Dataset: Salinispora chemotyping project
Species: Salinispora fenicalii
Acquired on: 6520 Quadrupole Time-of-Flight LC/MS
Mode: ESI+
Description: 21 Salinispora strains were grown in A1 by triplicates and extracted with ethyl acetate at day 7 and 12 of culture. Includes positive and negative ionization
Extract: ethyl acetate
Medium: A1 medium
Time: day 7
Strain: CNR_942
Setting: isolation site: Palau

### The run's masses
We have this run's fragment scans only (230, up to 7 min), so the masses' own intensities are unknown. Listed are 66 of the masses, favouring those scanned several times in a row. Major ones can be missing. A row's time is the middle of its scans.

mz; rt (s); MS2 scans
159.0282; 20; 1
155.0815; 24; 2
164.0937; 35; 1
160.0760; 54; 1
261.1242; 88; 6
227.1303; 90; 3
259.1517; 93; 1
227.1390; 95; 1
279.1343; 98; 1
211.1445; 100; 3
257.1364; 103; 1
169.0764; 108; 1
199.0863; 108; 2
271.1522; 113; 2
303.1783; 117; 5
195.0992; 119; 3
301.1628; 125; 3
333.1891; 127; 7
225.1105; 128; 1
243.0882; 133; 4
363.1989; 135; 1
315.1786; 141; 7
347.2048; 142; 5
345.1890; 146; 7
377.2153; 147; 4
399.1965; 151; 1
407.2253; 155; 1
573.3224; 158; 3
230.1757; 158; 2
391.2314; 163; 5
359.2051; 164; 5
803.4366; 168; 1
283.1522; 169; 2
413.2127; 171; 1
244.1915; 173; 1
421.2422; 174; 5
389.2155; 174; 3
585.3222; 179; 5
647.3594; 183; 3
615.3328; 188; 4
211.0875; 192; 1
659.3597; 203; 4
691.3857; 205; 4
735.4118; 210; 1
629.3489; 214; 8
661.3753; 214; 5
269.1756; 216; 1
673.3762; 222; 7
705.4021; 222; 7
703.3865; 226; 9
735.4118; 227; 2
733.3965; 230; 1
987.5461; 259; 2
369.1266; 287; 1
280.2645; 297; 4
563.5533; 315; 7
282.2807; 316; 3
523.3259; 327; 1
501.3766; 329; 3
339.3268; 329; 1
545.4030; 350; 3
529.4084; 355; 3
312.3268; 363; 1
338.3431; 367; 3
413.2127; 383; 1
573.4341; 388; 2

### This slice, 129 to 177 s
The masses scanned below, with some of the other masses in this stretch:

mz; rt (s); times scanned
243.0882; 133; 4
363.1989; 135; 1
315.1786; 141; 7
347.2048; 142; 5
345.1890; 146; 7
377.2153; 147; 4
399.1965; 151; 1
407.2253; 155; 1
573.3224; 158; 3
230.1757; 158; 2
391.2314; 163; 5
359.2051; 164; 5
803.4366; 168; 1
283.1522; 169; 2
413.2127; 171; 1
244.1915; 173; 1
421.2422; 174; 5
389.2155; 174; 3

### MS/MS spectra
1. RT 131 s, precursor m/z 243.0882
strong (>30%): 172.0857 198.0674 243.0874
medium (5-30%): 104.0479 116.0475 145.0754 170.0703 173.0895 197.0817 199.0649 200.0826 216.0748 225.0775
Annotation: Composition C12H11N4O2+; not identified further. A better scan would help confirm this. Confidence 0.98.
Fragment ions:
145.0754: C9H9N2+ (loss of C3H2N2O2)
170.0703: C10H8N3+ (loss of C2H3NO2)
172.0857: C10H10N3+ (loss of C2HNO2)
197.0817: C11H9N4+ (loss of CH2O2)
200.0826: C11H10N3O+ (loss of HNCO)
216.0748: C11H10N3O2+ (loss of HCN)
225.0775: C12H9N4O+ (loss of H2O)
243.0874: C12H11N4O2+ (precursor)

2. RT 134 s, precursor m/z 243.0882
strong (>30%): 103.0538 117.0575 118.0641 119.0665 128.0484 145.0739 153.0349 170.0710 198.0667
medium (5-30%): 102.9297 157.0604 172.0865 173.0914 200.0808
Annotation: Tentatively lumichrome, Cc1cc2nc3[nH]c(=O)[nH]c(=O)c3nc2cc1C (C12H10N4O2, [M+H]+). Confidence 0.61. Likely class: Pteridines and derivatives.
Fragment ions:
103.0538: C8H7+ (loss of C4H4N4O2)
117.0575: C8H7N+•
118.0641: C8H8N+ (loss of C4H3N3O2)
128.0484: C9H6N+ (loss of C3H5N3O2)
170.0710: C10H8N3+ (loss of C2H3NO2)
172.0865: C10H10N3+ (loss of C2HNO2)
198.0667: C11H8N3O+ (loss of CH3NO)
200.0808: C11H10N3O+ (loss of HNCO)
Ranked candidates for C12H10N4O2 [M+H]+:
lumichrome, Cc1cc2nc3[nH]c(=O)[nH]c(=O)c3nc2cc1C (0.61)
8,9-dimethyl-1H-pyrimido[5,4-c]cinnoline-2,4-dione, Cc1cc2nnc3c(=O)[nH]c(=O)[nH]c3c2cc1C (0.08)
Cc1cc2nc3[nH]c(=O)c(=O)[nH]c3nc2cc1C (0.05)
6,9-dimethyl-1H-benzo[g]pteridine-2,4-dione, Cc1ccc(C)c2nc3c(=O)[nH]c(=O)[nH]c3nc12 (0.05)
other (0.21)

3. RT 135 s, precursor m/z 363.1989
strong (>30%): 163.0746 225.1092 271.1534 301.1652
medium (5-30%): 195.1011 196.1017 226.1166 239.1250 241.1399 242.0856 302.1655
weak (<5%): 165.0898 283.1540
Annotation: Likely formula C13H26N6O6 ([M+H]+, ion C13H27N6O6+). Confidence 0.77.
Fragment ions:
225.1092: C7H17N2O6+ (loss of C6H10N4)
239.1250: C8H19N2O6+ (loss of C5H8N4)
271.1534: C12H21N3O4+•
Ranked candidates for C13H26N6O6 [M+H]+:
COCN(CO)c1nc(N(CO)COC)nc(N(COC)COC)n1 (0.51)
COCN(COC)c1nc(N(CO)CO)nc(N(COC)COC)n1 (0.08)
other (0.41)

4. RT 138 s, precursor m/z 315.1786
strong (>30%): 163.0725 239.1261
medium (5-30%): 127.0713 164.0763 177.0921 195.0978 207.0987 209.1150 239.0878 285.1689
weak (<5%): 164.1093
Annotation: Formula: undetermined. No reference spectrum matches.

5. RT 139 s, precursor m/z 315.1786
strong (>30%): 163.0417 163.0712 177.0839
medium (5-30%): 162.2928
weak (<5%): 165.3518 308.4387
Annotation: Tentative composition C12H23N6O4+. Another ion of the same compound would help confirm this.

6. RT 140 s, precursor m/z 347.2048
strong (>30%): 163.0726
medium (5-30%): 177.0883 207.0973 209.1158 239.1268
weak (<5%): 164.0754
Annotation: Tentatively COCNc1nc(N(COC)COC)nc(N(COC)COC)n1 (C13H26N6O5, [M+H]+). Confidence 0.69. Likely class: Triazines.
Fragment ions:
163.0726: C6H7N6+
177.0883: C7H9N6+
207.0973: C7H15N2O5+ (loss of C6H12N4)
239.1268: C11H17N3O3+•
Ranked candidates for C13H26N6O5 [M+H]+:
COCNc1nc(N(COC)COC)nc(N(COC)COC)n1 (0.69)
other (0.31)

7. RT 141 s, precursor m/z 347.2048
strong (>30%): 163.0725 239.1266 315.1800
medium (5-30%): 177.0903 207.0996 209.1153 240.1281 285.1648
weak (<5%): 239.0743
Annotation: Tentatively COCNc1nc(N(COC)COC)nc(N(COC)COC)n1 (C13H26N6O5, [M+H]+). Confidence 0.68. Likely class: Triazines.
Fragment ions:
163.0725: C6H7N6+
239.1266: C11H17N3O3+•
285.1648: C11H21N6O3+ (loss of C2H6O2)
Ranked candidates for C13H26N6O5 [M+H]+:
COCNc1nc(N(COC)COC)nc(N(COC)COC)n1 (0.68)
other (0.32)

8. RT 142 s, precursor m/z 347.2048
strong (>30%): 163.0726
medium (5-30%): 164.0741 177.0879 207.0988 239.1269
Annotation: Tentatively COCNc1nc(N(COC)COC)nc(N(COC)COC)n1 (C13H26N6O5, [M+H]+). Confidence 0.69. Likely class: Triazines.
Fragment ions:
163.0726: C6H7N6+
239.1269: C11H17N3O3+•
Ranked candidates for C13H26N6O5 [M+H]+:
COCNc1nc(N(COC)COC)nc(N(COC)COC)n1 (0.69)
other (0.31)

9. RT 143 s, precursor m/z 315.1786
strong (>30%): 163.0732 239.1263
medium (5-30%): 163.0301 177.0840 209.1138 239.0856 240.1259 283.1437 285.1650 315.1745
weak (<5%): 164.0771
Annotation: Formula: undetermined. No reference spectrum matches.

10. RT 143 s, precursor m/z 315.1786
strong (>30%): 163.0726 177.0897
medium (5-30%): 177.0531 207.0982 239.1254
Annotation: Formula: undetermined. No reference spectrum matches.

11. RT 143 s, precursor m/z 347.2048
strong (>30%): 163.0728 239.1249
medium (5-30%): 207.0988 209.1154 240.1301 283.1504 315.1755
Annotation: Tentatively COCNc1nc(N(COC)COC)nc(N(COC)COC)n1 (C13H26N6O5, [M+H]+). Confidence 0.68. Likely class: Triazines.
Fragment ions:
163.0728: C6H7N6+
239.1249: C11H17N3O3+•
283.1504: C11H19N6O3+
315.1755: C12H23N6O4+ (loss of CH4O)
Ranked candidates for C13H26N6O5 [M+H]+:
COCNc1nc(N(COC)COC)nc(N(COC)COC)n1 (0.68)
other (0.32)

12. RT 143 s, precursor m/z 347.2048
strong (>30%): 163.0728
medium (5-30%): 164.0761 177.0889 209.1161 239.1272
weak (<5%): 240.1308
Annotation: Tentatively COCNc1nc(N(COC)COC)nc(N(COC)COC)n1 (C13H26N6O5, [M+H]+). Confidence 0.69. Likely class: Triazines.
Fragment ions:
163.0728: C6H7N6+
177.0889: C7H9N6+
239.1272: C11H17N3O3+•
Ranked candidates for C13H26N6O5 [M+H]+:
COCNc1nc(N(COC)COC)nc(N(COC)COC)n1 (0.69)
other (0.31)

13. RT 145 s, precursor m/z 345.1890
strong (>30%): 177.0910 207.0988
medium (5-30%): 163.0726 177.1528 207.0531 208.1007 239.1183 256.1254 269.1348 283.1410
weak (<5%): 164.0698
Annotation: Formula: undetermined. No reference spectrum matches.

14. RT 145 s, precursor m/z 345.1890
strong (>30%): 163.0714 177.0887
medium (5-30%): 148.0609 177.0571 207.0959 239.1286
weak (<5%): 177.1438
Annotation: Formula: undetermined. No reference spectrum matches.

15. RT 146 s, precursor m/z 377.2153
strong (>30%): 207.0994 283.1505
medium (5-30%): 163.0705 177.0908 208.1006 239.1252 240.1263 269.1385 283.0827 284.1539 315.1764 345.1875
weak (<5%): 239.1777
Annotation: [M+H]+ of C14H28N6O6, probably COCN(CO)c1nc(N(COC)COC)nc(N(COC)COC)n1. Confidence 0.76. Likely class: Organonitrogen compounds.
Fragment ions:
163.0705: C5H11N2O4+
207.0994: C8H11N6O+
239.1252: C11H17N3O3+•
269.1385: C12H19N3O4+•
283.1505: C11H19N6O3+
315.1764: C12H23N6O4+ (loss of C2H6O2)
345.1875: C13H25N6O5+ (loss of CH4O)
Ranked candidates for C14H28N6O6 [M+H]+:
COCN(CO)c1nc(N(COC)COC)nc(N(COC)COC)n1 (0.76)
COCN(COC)c1nc(N(COC)COC)nc(N(COC)OC)n1 (0.05)
other (0.19)

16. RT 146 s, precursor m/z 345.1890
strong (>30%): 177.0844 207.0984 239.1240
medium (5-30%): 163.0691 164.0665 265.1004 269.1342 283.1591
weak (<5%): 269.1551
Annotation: Formula: undetermined. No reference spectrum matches.

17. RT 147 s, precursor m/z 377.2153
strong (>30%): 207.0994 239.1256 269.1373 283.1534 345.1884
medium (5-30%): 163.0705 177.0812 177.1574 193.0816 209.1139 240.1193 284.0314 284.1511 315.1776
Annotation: Tentatively COCN(CO)c1nc(N(COC)COC)nc(N(COC)COC)n1 (C14H28N6O6, [M+H]+). Confidence 0.52.
Fragment ions:
163.0705: C5H11N2O4+
207.0994: C8H11N6O+
209.1139: C7H17N2O5+ (loss of C7H12N4O)
240.1193: C7H18N3O6+ (loss of C7H11N3)
269.1373: C12H19N3O4+•
283.1534: C13H21N3O4+•
315.1776: C12H23N6O4+ (loss of C2H6O2)
345.1884: C13H25N6O5+ (loss of CH4O)
Ranked candidates for C14H28N6O6 [M+H]+:
COCN(CO)c1nc(N(COC)COC)nc(N(COC)COC)n1 (0.52)
COCN(COC)c1nc(N(COC)COC)nc(N(COC)OC)n1 (0.04)
other (0.44)

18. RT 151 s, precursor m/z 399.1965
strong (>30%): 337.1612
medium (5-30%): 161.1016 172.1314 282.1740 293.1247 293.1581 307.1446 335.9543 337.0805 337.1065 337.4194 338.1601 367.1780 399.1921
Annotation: Appears at about the same time as scan 15, and together they fit one molecule, C14H28N6O6, as [M+H]+ there and [M+Na]+ here. That would make the ion C14H28N6NaO6+.

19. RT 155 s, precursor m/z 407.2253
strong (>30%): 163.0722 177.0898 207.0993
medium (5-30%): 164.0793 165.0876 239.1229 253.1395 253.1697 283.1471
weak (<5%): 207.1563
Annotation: Likely formula C15H30N6O7 ([M+H]+, ion C15H31N6O7+). Confidence 0.73.
Fragment ions:
177.0898: C11H13O2+
207.0993: C8H11N6O+
207.1563: C6H19N6O2+
239.1229: C8H19N2O6+ (loss of C7H12N4O)
253.1395: C9H21N2O6+ (loss of C6H10N4O)
Ranked candidates for C15H30N6O7 [M+H]+:
COCOCN(COC)c1nc(N(CO)COC)nc(N(COC)COC)n1 (0.49)
other (0.51)

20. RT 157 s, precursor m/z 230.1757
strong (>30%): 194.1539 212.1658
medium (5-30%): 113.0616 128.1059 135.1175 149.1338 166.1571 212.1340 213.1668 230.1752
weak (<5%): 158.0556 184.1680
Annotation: Composition C12H24NO3+; not identified further. A better scan would help confirm this.

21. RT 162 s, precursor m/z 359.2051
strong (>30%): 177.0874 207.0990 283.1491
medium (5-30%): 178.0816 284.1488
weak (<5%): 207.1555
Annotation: Composition C14H27N6O5+; not identified further. Confidence 0.97. Likely class: Organonitrogen compounds.
Fragment ions:
178.0816: C5H12N3O4+ (loss of C9H15N3O)
207.0990: C10H13N3O2+•
207.1555: C6H19N6O2+ (loss of C8H8O3)
283.1491: C11H19N6O3+ (loss of C3H8O2)

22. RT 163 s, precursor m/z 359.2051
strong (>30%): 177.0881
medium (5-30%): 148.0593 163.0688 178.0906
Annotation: Tentative composition C14H27N6O5+. Another ion of the same compound would help confirm this. Confidence 0.69.
Fragment ions:
148.0593: C5H10NO4+
177.0881: C7H9N6+

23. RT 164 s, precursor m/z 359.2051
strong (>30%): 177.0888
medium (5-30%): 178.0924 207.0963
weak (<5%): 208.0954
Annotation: Formula: undetermined. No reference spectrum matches.

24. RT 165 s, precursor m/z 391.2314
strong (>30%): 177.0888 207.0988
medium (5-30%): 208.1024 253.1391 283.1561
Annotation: C15H30N6O6, seen as [M+H]+. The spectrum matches Hexa(methoxymethyl)melamine, COCN(COC)c1nc(N(COC)COC)nc(N(COC)COC)n1 (MSI level 2). (Organic nitrogen compounds > Organonitrogen compounds).
Fragment ions:
177.0888: C7H9N6+
207.0988: C8H11N6O+
253.1391: C9H21N2O6+ (loss of C6H10N4)

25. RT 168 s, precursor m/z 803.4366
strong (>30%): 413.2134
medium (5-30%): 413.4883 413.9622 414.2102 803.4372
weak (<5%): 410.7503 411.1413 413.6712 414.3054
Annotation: Elutes with scan 24, and together they fit one molecule, C15H30N6O6, as [M+H]+ there and [2M+Na]+ here. [2M+Na]+ of C15H30N6O6, probably Hexa(methoxymethyl)melamine, COCN(COC)c1nc(N(COC)COC)nc(N(COC)COC)n1. Another ion of the same compound would help confirm this. Confidence 0.77.

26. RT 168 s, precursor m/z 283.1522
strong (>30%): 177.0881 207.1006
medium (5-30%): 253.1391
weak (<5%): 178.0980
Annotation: Precursor loses CH2O to 253.1391. Formula: undetermined. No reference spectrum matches.

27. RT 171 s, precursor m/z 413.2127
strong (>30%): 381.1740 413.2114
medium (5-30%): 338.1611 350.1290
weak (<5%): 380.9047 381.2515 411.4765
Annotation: Composition C15H30N6NaO6+; not identified further. Another ion of the same compound would help confirm this.

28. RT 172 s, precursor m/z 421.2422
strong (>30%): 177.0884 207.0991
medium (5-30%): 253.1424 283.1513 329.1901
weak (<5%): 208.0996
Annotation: [M+H]+ of C16H32N6O7, probably COCOCN(COC)c1nc(N(COC)COC)nc(N(COC)COC)n1. Confidence 0.75. Likely class: Organonitrogen compounds.
Fragment ions:
177.0884: C7H9N6+
207.0991: C8H11N6O+
283.1513: C10H23N2O7+ (loss of C6H10N4)
Ranked candidates for C16H32N6O7 [M+H]+:
COCOCN(COC)c1nc(N(COC)COC)nc(N(COC)COC)n1 (0.75)
other (0.25)

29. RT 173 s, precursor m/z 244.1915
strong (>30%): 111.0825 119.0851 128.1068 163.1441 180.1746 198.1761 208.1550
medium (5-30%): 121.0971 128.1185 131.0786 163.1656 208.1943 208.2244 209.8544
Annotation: Tentative composition C13H26NO3+. Some main peaks are unassigned, so the spectrum may be mixed.

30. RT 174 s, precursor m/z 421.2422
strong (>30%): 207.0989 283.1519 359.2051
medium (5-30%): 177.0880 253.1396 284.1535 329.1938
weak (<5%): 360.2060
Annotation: [M+H]+ of C16H32N6O7, probably COCOCN(COC)c1nc(N(COC)COC)nc(N(COC)COC)n1. Confidence 0.74. Likely class: Organonitrogen compounds.
Fragment ions:
177.0880: C7H9N6+
207.0989: C8H11N6O+
253.1396: C9H21N2O6+ (loss of C7H12N4O)
329.1938: C13H25N6O4+ (loss of C3H8O3)
359.2051: C14H27N6O5+ (piece *CN(COC)c1nc(N(COC)COC)nc(N(COC)COC)n1)
Ranked candidates for C16H32N6O7 [M+H]+:
COCOCN(COC)c1nc(N(COC)COC)nc(N(COC)COC)n1 (0.74)
other (0.26)

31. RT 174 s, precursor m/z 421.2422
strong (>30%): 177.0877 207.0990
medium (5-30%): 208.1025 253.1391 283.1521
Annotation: [M+H]+ of C16H32N6O7, probably COCOCN(COC)c1nc(N(COC)COC)nc(N(COC)COC)n1. Confidence 0.76. Likely class: Organonitrogen compounds.
Fragment ions:
207.0990: C8H11N6O+
253.1391: C9H21N2O6+ (loss of C7H12N4O)
Ranked candidates for C16H32N6O7 [M+H]+:
COCOCN(COC)c1nc(N(COC)COC)nc(N(COC)COC)n1 (0.76)
other (0.24)

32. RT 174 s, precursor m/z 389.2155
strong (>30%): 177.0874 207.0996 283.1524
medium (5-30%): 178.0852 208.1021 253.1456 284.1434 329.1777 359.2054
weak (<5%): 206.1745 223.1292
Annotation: Likely formula C15H28N6O6 ([M+H]+, ion C15H29N6O6+). Confidence 0.75.
Fragment ions:
178.0852: C10H12NO2+
206.1745: C10H24NO3+ (loss of C5H5N5O3)
359.2054: C14H27N6O5+ (loss of CH2O)
Ranked candidates for C15H28N6O6 [M+H]+:
COCN(COC)c1nc(N(COC)COC)nc(N2COC(C)OC2)n1 (0.09)
COCN(CC=O)c1nc(N(COC)COC)nc(N(COC)COC)n1 (0.06)
other (0.85)

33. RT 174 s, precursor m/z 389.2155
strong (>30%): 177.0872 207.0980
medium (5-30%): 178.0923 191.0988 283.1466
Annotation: Likely formula C15H28N6O6 ([M+H]+, ion C15H29N6O6+). Confidence 0.86.
Ranked candidates for C15H28N6O6 [M+H]+:
COCN(COC)c1nc(N(COC)COC)nc(N2COC(C)OC2)n1 (0.10)
COCN(COC)c1nc(N(COC)COC)nc(N(COC)C(C)=O)n1 (in silico) (0.03)
other (0.87)

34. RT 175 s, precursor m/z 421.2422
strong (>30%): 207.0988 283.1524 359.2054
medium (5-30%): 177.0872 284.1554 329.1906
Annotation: [M+H]+ of C16H32N6O7, probably COCOCN(COC)c1nc(N(COC)COC)nc(N(COC)COC)n1. Confidence 0.74. Likely class: Organonitrogen compounds.
Fragment ions:
207.0988: C8H11N6O+
329.1906: C13H25N6O4+ (loss of C3H8O3)
359.2054: C14H27N6O5+ (piece *CN(COC)c1nc(N(COC)COC)nc(N(COC)COC)n1)
Ranked candidates for C16H32N6O7 [M+H]+:
COCOCN(COC)c1nc(N(COC)COC)nc(N(COC)COC)n1 (0.74)
other (0.26)

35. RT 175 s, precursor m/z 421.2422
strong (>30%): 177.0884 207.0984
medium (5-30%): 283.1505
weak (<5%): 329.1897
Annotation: [M+H]+ of C16H32N6O7, probably COCOCN(COC)c1nc(N(COC)COC)nc(N(COC)COC)n1. Confidence 0.76. Likely class: Organonitrogen compounds.
Fragment ions:
177.0884: C7H9N6+
283.1505: C10H23N2O7+ (loss of C6H10N4)
Ranked candidates for C16H32N6O7 [M+H]+:
COCOCN(COC)c1nc(N(COC)COC)nc(N(COC)COC)n1 (0.76)
other (0.24)

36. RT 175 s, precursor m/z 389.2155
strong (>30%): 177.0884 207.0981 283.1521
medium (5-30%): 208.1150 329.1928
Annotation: Likely formula C15H28N6O6 ([M+H]+, ion C15H29N6O6+). Confidence 0.75.
Fragment ions:
177.0884: C7H9N6+
329.1928: C13H25N6O4+ (loss of C2H4O2)
Ranked candidates for C15H28N6O6 [M+H]+:
COCN(COC)c1nc(N(COC)COC)nc(N2COC(C)OC2)n1 (0.09)
COCN(CC=O)c1nc(N(COC)COC)nc(N(COC)COC)n1 (0.06)
other (0.85)

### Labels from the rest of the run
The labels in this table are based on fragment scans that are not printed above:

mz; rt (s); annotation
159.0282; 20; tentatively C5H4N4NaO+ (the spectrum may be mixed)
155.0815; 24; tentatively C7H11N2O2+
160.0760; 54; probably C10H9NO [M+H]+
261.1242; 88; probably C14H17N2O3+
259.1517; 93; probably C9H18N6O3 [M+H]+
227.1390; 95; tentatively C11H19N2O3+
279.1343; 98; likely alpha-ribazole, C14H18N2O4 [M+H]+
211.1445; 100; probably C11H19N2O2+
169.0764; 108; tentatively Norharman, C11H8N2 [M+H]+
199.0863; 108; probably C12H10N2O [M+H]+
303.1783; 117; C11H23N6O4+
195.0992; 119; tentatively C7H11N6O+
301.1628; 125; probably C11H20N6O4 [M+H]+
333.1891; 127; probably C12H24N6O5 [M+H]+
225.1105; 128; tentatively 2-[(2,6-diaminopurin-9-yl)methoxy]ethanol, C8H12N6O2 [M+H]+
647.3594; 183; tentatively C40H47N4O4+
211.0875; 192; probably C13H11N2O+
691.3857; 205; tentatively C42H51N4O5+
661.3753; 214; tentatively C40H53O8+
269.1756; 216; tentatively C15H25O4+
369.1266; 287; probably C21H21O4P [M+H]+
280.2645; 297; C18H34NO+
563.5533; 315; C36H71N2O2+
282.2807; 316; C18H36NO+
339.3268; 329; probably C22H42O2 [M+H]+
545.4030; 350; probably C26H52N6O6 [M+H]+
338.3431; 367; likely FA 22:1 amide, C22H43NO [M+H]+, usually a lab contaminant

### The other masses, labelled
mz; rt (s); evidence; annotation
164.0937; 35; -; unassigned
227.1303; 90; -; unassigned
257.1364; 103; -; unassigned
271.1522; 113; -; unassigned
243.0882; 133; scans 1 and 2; tentatively lumichrome, C12H10N4O2 [M+H]+
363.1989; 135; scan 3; probably C13H26N6O6 [M+H]+
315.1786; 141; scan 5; tentatively C12H23N6O4+
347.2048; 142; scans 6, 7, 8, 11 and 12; tentatively COCNc1nc(N(COC)COC)nc(N(COC)COC)n1, C13H26N6O5 [M+H]+, usually a lab contaminant
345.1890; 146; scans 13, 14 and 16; unassigned
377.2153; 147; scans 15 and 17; likely COCN(CO)c1nc(N(COC)COC)nc(N(COC)COC)n1, C14H28N6O6 [M+H]+, usually a lab contaminant
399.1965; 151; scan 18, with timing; probably [M+Na]+ of the molecule that gives 377.2153 (likely COCN(CO)c1nc(N(COC)COC)nc(N(COC)COC)n1), usually a lab contaminant
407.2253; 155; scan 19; probably C15H30N6O7 [M+H]+
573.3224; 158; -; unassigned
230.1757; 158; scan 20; probably C12H24NO3+
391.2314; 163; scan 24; putatively Hexa(methoxymethyl)melamine, C15H30N6O6 [M+H]+, usually a lab contaminant
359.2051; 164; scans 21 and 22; C14H27N6O5+
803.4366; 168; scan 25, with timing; probably [2M+Na]+ of the molecule that gives 391.2314 (putatively Hexa(methoxymethyl)melamine), usually a lab contaminant
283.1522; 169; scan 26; unassigned
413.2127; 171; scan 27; probably C15H30N6NaO6+
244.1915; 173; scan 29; tentatively C13H26NO3+ (the spectrum may be mixed)
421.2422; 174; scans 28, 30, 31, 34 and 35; likely COCOCN(COC)c1nc(N(COC)COC)nc(N(COC)COC)n1, C16H32N6O7 [M+H]+, usually a lab contaminant
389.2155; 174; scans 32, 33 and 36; probably C15H28N6O6 [M+H]+
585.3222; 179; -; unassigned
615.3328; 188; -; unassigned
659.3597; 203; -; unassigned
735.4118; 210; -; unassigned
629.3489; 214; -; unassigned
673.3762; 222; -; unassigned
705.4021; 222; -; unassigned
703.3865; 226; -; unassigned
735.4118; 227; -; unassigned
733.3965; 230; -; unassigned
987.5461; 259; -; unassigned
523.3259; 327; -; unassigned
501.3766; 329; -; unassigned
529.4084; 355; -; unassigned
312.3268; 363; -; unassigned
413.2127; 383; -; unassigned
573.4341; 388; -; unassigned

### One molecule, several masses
- At 147 s, 2 masses probably come from one molecule, likely COCN(CO)c1nc(N(COC)COC)nc(N(COC)COC)n1 (C14H28N6O6), usually a lab contaminant: 377.2153 [M+H]+ and 399.1965 [M+Na]+.
- At 163 s, 2 masses probably come from one molecule, putatively Hexa(methoxymethyl)melamine (C15H30N6O6), usually a lab contaminant: 391.2314 [M+H]+ and 803.4366 [2M+Na]+.